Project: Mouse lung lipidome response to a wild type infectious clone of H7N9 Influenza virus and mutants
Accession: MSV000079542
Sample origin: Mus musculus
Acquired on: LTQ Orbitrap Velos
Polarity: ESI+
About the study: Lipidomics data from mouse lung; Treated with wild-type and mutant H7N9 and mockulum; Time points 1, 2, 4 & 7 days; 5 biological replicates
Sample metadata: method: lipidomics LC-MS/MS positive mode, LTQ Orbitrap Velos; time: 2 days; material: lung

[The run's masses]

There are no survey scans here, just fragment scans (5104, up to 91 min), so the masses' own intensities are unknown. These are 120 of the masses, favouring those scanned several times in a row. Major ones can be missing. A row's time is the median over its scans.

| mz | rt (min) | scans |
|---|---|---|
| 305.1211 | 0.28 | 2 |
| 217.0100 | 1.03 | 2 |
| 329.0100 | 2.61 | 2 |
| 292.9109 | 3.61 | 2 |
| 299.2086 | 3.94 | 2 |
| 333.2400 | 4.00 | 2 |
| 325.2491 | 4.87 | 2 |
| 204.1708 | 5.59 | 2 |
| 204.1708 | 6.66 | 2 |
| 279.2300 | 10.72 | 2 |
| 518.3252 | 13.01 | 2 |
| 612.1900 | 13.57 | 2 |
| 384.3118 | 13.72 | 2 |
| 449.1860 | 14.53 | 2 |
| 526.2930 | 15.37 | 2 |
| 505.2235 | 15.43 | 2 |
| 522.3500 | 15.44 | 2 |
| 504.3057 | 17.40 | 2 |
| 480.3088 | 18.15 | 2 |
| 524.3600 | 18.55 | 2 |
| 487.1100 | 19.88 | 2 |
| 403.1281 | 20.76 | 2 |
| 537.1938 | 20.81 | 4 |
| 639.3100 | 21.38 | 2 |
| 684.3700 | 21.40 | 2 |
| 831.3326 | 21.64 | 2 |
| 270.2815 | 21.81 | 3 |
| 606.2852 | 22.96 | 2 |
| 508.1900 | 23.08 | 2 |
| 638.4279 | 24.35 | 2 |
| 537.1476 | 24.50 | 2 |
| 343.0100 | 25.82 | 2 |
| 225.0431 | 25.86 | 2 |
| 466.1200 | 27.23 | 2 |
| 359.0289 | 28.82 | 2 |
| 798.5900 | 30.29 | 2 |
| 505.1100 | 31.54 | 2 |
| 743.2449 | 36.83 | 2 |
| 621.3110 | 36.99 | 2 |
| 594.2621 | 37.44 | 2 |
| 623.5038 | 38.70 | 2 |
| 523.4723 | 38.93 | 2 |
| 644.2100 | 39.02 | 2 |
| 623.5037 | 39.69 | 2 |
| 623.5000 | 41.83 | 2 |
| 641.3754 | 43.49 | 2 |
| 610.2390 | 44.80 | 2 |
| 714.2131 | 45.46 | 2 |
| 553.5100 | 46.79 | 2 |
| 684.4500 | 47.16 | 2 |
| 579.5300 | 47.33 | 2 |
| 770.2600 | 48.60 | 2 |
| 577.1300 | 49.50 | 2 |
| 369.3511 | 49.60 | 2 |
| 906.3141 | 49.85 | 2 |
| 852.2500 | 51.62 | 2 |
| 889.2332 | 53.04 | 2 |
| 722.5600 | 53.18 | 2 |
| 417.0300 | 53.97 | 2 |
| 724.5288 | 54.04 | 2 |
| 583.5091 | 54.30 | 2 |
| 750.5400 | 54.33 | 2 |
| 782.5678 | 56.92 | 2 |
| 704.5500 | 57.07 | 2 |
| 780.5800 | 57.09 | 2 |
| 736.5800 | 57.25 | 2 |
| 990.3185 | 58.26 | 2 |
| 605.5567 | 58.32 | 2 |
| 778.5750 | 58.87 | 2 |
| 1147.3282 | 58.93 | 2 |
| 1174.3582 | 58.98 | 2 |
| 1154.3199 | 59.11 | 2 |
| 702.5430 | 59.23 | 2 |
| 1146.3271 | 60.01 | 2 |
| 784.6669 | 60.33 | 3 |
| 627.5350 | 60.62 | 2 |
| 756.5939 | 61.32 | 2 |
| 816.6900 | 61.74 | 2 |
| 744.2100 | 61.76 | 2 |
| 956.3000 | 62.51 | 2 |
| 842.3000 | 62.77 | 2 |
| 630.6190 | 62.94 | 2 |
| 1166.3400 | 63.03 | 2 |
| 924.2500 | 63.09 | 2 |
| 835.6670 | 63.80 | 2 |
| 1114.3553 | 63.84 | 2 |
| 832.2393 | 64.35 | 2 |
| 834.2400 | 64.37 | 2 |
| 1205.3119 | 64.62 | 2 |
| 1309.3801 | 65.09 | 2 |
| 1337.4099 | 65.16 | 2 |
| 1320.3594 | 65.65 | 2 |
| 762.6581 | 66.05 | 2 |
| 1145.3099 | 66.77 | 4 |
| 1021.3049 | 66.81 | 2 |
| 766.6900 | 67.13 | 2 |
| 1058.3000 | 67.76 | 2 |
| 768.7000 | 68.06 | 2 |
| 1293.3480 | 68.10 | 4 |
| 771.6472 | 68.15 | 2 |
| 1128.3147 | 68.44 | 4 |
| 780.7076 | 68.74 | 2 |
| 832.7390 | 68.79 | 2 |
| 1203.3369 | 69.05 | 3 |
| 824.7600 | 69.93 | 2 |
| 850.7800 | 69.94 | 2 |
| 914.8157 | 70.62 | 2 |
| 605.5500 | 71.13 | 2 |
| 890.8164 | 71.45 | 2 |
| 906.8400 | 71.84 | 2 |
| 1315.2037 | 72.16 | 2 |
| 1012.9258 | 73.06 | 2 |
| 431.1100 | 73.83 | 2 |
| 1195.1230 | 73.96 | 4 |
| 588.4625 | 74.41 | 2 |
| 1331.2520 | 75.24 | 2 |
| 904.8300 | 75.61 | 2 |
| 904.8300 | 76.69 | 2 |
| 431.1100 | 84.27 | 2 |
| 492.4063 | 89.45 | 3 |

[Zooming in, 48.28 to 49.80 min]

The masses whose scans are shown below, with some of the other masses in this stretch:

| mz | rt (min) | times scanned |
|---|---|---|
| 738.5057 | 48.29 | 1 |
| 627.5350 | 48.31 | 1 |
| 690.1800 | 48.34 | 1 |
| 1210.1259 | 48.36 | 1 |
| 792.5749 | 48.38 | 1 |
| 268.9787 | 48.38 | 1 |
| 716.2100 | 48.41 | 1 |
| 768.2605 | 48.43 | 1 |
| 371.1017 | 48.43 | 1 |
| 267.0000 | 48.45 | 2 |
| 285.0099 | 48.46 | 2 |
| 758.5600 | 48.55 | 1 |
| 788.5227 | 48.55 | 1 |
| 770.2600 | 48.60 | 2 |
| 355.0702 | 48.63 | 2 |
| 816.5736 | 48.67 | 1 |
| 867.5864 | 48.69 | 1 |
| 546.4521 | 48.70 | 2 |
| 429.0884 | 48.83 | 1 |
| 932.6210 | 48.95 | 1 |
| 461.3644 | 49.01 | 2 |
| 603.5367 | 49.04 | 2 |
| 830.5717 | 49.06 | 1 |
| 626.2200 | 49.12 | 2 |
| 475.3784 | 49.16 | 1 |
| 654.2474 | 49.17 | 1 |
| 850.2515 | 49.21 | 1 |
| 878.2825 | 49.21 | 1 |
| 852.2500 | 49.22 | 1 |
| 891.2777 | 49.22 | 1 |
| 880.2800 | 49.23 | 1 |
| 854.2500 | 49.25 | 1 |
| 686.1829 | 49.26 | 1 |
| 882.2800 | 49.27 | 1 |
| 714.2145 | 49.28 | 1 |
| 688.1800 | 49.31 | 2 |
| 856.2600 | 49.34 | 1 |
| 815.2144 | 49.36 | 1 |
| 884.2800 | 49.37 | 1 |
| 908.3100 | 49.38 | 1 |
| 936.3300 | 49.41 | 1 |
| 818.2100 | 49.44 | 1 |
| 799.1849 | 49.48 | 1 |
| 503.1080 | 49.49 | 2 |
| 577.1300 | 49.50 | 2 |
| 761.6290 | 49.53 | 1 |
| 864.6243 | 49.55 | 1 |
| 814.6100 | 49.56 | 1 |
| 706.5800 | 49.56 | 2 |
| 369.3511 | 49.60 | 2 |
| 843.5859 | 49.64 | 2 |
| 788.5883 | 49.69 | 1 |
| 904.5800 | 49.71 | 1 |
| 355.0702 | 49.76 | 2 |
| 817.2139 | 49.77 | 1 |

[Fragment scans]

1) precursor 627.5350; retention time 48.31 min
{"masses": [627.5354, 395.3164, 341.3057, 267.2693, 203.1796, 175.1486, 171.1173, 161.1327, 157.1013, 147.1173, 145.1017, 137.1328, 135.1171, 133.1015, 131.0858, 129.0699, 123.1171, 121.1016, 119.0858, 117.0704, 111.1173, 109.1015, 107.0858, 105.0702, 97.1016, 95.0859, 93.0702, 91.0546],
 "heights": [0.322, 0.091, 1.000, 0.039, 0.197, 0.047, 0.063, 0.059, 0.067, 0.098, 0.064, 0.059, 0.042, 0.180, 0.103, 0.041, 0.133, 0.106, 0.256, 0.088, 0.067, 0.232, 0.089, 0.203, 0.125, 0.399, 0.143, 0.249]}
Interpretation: Ion formula probably C41H71O4+.
Peaks:
- 91.0546 C7H7+
- 93.0702 C7H9+
- 95.0859 C7H11+
- 97.1016 C7H13+
- 105.0702 C8H9+
- 107.0858 C8H11+
- 109.1015 C8H13+
- 111.1173 C8H15+
- 117.0704 C9H9+
- 119.0858 C9H11+
- 121.1016 C9H13+
- 123.1171 C9H15+
- 129.0699 C10H9+
- 131.0858 C10H11+
- 133.1015 C10H13+
- 135.1171 C10H15+
- 137.1328 C10H17+
- 145.1017 C11H13+
- 147.1173 C11H15+
- 157.1013 C12H13+
- 161.1327 C12H17+
- 171.1173 C13H15+
- 175.1486 C13H19+
- 203.1796 C15H23+
- 341.3057 C21H41O3+
- 395.3164 C24H43O4+
- 627.5354 C41H71O4+ precursor

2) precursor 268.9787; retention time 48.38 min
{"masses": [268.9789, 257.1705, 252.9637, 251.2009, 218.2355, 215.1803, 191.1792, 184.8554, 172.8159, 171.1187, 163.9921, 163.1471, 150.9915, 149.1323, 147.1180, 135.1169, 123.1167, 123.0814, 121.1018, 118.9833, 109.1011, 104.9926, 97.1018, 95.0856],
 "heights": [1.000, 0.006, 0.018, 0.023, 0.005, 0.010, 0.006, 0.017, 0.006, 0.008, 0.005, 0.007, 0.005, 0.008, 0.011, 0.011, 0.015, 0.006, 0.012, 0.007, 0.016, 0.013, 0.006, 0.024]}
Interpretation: Not annotated.

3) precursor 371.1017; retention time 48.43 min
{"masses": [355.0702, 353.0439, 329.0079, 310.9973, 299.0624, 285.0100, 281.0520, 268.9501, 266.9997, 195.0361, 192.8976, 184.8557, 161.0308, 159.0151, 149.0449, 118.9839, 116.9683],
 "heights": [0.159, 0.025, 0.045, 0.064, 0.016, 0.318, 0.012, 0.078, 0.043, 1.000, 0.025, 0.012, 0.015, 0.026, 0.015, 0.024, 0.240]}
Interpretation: Reads as siloxane background ion. A better scan would help confirm this.

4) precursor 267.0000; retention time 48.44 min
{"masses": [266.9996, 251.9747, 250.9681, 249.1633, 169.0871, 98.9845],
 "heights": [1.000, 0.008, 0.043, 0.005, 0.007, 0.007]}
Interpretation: Reads as inorganic or metal-containing ion.

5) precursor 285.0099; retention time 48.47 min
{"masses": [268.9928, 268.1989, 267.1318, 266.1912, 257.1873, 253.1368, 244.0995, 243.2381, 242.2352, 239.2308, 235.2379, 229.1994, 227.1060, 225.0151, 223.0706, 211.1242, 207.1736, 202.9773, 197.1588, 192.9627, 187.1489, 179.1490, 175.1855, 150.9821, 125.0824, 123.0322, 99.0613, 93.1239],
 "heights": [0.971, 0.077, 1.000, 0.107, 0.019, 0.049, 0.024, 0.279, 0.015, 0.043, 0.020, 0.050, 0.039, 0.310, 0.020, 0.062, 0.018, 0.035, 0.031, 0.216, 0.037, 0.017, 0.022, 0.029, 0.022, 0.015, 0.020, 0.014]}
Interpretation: Reads as inorganic or metal-containing ion. A better scan would help confirm this.

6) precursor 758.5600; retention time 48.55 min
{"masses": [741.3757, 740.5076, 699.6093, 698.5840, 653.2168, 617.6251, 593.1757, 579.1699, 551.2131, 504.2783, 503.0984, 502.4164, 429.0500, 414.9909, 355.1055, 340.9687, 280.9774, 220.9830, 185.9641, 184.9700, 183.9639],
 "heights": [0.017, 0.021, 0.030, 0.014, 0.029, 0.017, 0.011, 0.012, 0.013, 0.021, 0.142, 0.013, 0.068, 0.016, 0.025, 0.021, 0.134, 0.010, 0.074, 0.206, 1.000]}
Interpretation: Ranked ion formulas (unconfirmed): C42H82NO6P2+ 0.20.

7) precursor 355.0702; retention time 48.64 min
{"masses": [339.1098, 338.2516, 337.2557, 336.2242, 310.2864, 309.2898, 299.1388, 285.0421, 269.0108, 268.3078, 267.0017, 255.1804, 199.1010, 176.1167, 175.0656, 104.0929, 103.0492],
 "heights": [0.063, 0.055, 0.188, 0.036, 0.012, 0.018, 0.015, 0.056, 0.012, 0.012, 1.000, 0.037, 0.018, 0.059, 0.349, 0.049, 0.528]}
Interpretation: Reads as siloxane background ion. A better scan would help confirm this.

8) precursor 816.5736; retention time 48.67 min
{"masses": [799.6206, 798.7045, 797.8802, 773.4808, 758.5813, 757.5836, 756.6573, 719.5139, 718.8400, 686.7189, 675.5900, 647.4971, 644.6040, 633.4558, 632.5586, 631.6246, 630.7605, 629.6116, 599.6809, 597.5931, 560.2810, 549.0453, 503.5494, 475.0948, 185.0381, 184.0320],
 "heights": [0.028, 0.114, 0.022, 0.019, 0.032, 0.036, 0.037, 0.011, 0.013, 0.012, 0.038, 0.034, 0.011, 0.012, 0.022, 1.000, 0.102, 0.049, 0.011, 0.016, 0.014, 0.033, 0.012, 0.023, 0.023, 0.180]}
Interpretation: Tentatively the lipid PS 38:2 (C44H82NO10P, [M+H]+). A better scan would help confirm this.

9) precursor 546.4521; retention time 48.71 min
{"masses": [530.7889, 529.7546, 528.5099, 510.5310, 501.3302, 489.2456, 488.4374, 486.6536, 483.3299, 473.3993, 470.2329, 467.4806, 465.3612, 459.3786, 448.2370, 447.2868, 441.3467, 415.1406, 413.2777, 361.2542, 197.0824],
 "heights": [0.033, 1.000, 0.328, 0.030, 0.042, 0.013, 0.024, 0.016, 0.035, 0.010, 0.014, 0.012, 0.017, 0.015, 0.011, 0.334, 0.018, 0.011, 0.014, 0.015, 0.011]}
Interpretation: Ion formula probably C34H60NO4+. A better scan would help confirm this. Much of the strong signal is not assigned to this ion.

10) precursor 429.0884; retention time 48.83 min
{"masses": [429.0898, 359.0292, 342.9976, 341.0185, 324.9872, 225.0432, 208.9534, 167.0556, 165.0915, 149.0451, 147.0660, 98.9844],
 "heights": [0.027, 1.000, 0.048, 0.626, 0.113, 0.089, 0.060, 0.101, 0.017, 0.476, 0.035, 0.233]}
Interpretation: Reads as siloxane background ion.

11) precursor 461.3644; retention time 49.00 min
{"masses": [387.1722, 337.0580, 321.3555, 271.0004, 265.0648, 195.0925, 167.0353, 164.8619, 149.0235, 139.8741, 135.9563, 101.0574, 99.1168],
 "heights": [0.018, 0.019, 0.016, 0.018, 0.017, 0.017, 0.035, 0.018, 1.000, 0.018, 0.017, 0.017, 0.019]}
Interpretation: Ion formula probably C29H49O4+. A better scan would help confirm this.
Peaks:
- 149.0235 C8H5O3+

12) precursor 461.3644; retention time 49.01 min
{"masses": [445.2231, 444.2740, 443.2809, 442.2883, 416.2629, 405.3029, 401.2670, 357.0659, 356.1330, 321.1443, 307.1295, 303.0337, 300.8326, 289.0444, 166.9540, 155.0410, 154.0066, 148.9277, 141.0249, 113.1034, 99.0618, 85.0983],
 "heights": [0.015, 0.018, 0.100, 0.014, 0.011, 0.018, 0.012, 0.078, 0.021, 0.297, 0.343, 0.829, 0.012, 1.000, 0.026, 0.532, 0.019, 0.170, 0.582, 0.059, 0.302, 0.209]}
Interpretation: Ion formula probably C29H49O4+. A better scan would help confirm this. Much of the strong signal is not assigned to this ion.

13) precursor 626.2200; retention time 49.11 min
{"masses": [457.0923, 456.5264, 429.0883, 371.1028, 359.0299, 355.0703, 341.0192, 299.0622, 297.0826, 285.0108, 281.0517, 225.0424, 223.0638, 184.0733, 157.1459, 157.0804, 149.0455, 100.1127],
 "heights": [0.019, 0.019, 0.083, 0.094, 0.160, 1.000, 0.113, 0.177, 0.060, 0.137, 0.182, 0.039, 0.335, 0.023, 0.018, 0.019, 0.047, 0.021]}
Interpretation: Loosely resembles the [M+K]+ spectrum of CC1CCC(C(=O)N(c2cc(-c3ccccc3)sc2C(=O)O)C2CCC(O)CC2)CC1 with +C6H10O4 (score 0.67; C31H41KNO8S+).

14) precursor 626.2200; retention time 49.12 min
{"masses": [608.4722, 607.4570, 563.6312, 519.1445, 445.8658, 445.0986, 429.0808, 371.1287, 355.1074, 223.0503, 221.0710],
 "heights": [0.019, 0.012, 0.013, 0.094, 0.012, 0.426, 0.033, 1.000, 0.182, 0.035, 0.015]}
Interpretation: Ranked ion formulas (unconfirmed): C27H36N3O14+ 0.12.

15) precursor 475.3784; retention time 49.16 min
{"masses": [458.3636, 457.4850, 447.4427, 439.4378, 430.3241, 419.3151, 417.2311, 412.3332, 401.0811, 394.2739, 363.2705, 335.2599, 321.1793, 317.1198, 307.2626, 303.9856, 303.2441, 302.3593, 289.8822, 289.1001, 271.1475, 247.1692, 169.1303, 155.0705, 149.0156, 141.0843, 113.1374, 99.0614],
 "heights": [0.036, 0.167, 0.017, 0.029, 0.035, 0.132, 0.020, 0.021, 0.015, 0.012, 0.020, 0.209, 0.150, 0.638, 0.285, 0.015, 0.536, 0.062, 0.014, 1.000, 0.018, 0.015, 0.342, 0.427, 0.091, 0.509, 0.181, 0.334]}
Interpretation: Neutral losses: C4H8 to 419.3151. Small ions: 155.0705 C8H11O3+.

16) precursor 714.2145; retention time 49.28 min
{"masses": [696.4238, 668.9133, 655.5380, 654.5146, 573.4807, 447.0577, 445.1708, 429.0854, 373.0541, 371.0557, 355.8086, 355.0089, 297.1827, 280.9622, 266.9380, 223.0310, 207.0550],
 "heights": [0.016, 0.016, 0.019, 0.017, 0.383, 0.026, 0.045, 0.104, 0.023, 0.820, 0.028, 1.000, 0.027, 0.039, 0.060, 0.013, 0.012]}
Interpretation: Reads as siloxane background ion. A better scan would help confirm this.

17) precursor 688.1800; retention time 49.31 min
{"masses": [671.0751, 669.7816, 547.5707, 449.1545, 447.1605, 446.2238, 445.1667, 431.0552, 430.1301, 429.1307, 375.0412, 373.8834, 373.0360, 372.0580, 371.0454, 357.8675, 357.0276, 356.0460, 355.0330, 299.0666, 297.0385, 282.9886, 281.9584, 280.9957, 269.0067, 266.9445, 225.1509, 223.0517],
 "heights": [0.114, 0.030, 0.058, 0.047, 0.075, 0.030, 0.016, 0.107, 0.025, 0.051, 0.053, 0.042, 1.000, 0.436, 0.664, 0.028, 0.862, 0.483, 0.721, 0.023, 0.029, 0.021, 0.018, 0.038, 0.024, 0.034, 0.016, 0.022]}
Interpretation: Reads as siloxane background ion. A better scan would help confirm this.

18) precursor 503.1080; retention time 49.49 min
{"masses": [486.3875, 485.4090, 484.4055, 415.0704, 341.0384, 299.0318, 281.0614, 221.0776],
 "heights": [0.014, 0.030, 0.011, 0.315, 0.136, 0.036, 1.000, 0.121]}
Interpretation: Reads as siloxane background ion. A better scan would help confirm this.

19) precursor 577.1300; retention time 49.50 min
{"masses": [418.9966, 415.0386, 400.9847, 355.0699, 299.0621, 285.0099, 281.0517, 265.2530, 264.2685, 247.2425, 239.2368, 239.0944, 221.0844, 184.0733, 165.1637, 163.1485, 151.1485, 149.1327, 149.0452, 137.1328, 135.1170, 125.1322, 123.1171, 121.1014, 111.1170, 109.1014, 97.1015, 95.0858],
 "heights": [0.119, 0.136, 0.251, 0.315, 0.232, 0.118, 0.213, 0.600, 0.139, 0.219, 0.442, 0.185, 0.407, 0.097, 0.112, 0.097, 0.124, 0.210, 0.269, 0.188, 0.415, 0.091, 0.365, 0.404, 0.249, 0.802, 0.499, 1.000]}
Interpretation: Small ions: 165.1637 C12H21+, 163.1485 C12H19+, 151.1485 C11H19+, 149.1327 C11H17+, 137.1328 C10H17+, 135.1170 C10H15+, 125.1322 C9H17+, 123.1171 C9H15+, 121.1014 C9H13+, 111.1170 C8H15+, 109.1014 C8H13+, 97.1015 C7H13+, 95.0858 C7H11+.

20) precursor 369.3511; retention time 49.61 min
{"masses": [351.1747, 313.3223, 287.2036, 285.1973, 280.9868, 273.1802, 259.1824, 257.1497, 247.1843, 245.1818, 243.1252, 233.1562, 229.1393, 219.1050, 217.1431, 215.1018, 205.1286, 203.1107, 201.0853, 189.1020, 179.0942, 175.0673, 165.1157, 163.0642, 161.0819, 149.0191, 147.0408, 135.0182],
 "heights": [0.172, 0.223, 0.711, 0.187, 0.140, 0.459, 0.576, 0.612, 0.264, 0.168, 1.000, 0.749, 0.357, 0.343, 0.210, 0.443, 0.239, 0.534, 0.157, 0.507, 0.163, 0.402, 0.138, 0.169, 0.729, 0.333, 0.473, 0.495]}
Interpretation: The ion is C27H45+. A better scan would help confirm this. Much of the strong signal is not assigned to this ion.

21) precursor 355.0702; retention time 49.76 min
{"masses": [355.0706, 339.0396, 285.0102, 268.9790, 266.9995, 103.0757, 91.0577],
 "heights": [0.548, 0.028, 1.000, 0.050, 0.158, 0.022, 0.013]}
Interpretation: Reads as siloxane background ion.

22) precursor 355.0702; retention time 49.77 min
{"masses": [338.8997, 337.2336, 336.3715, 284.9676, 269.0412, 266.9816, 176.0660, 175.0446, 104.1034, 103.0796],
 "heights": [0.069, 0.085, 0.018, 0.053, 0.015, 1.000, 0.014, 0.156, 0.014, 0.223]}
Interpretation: Reads as siloxane background ion. A better scan would help confirm this.

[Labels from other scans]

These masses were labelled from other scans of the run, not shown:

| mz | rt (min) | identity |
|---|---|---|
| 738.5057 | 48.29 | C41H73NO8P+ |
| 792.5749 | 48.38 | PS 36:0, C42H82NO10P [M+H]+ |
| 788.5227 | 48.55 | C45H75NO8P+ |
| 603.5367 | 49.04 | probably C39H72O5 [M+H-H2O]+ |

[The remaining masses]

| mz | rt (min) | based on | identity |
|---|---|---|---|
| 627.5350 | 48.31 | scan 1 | tentatively C41H71O4+ |
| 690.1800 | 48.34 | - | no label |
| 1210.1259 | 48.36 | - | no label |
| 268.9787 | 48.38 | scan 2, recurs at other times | no label (perhaps background, or a peak's tail) |
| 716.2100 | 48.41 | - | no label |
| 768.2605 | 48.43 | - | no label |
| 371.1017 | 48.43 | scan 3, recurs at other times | probably a siloxane background ion (perhaps background, or a peak's tail) |
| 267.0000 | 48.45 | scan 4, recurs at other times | probably an inorganic or metal-containing ion (perhaps background, or a peak's tail) |
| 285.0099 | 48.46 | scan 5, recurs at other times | probably an inorganic or metal-containing ion (perhaps background, or a peak's tail) |
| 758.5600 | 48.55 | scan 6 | no label |
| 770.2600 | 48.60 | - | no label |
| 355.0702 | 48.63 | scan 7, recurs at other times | probably a siloxane background ion (perhaps background, or a peak's tail) |
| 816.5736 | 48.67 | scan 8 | tentatively PS 38:2, C44H82NO10P [M+H]+ |
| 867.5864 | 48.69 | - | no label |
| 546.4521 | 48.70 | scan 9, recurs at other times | tentatively C34H60NO4+ (the spectrum may be mixed) (perhaps background, or a peak's tail) |
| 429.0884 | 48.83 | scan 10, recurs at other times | probably a siloxane background ion (perhaps background, or a peak's tail) |
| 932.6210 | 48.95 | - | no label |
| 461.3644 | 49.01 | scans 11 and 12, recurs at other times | tentatively C29H49O4+ (perhaps background, or a peak's tail) |
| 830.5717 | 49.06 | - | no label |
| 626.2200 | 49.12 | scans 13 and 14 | no label |
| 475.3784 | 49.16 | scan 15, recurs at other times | no label (perhaps background, or a peak's tail) |
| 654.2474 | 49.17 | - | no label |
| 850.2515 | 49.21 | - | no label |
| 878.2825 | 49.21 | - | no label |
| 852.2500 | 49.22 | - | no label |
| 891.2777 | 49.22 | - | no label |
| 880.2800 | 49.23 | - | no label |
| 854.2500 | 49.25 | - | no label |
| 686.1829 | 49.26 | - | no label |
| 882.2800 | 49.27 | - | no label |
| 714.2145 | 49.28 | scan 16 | probably a siloxane background ion |
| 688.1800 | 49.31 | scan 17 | probably a siloxane background ion |
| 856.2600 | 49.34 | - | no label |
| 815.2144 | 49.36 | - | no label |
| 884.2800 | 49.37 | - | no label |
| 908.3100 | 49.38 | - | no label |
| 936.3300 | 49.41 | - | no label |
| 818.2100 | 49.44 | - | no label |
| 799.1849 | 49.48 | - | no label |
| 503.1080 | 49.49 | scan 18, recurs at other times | probably a siloxane background ion (perhaps background, or a peak's tail) |
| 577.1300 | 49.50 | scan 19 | no label |
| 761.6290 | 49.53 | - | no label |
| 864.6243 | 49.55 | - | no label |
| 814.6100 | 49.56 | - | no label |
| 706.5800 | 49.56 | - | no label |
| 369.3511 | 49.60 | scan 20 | probably C27H45+ (the spectrum may be mixed) |
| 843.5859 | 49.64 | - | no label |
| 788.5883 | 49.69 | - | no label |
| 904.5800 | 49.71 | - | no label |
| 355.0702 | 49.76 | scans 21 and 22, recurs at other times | probably a siloxane background ion (perhaps background, or a peak's tail) |
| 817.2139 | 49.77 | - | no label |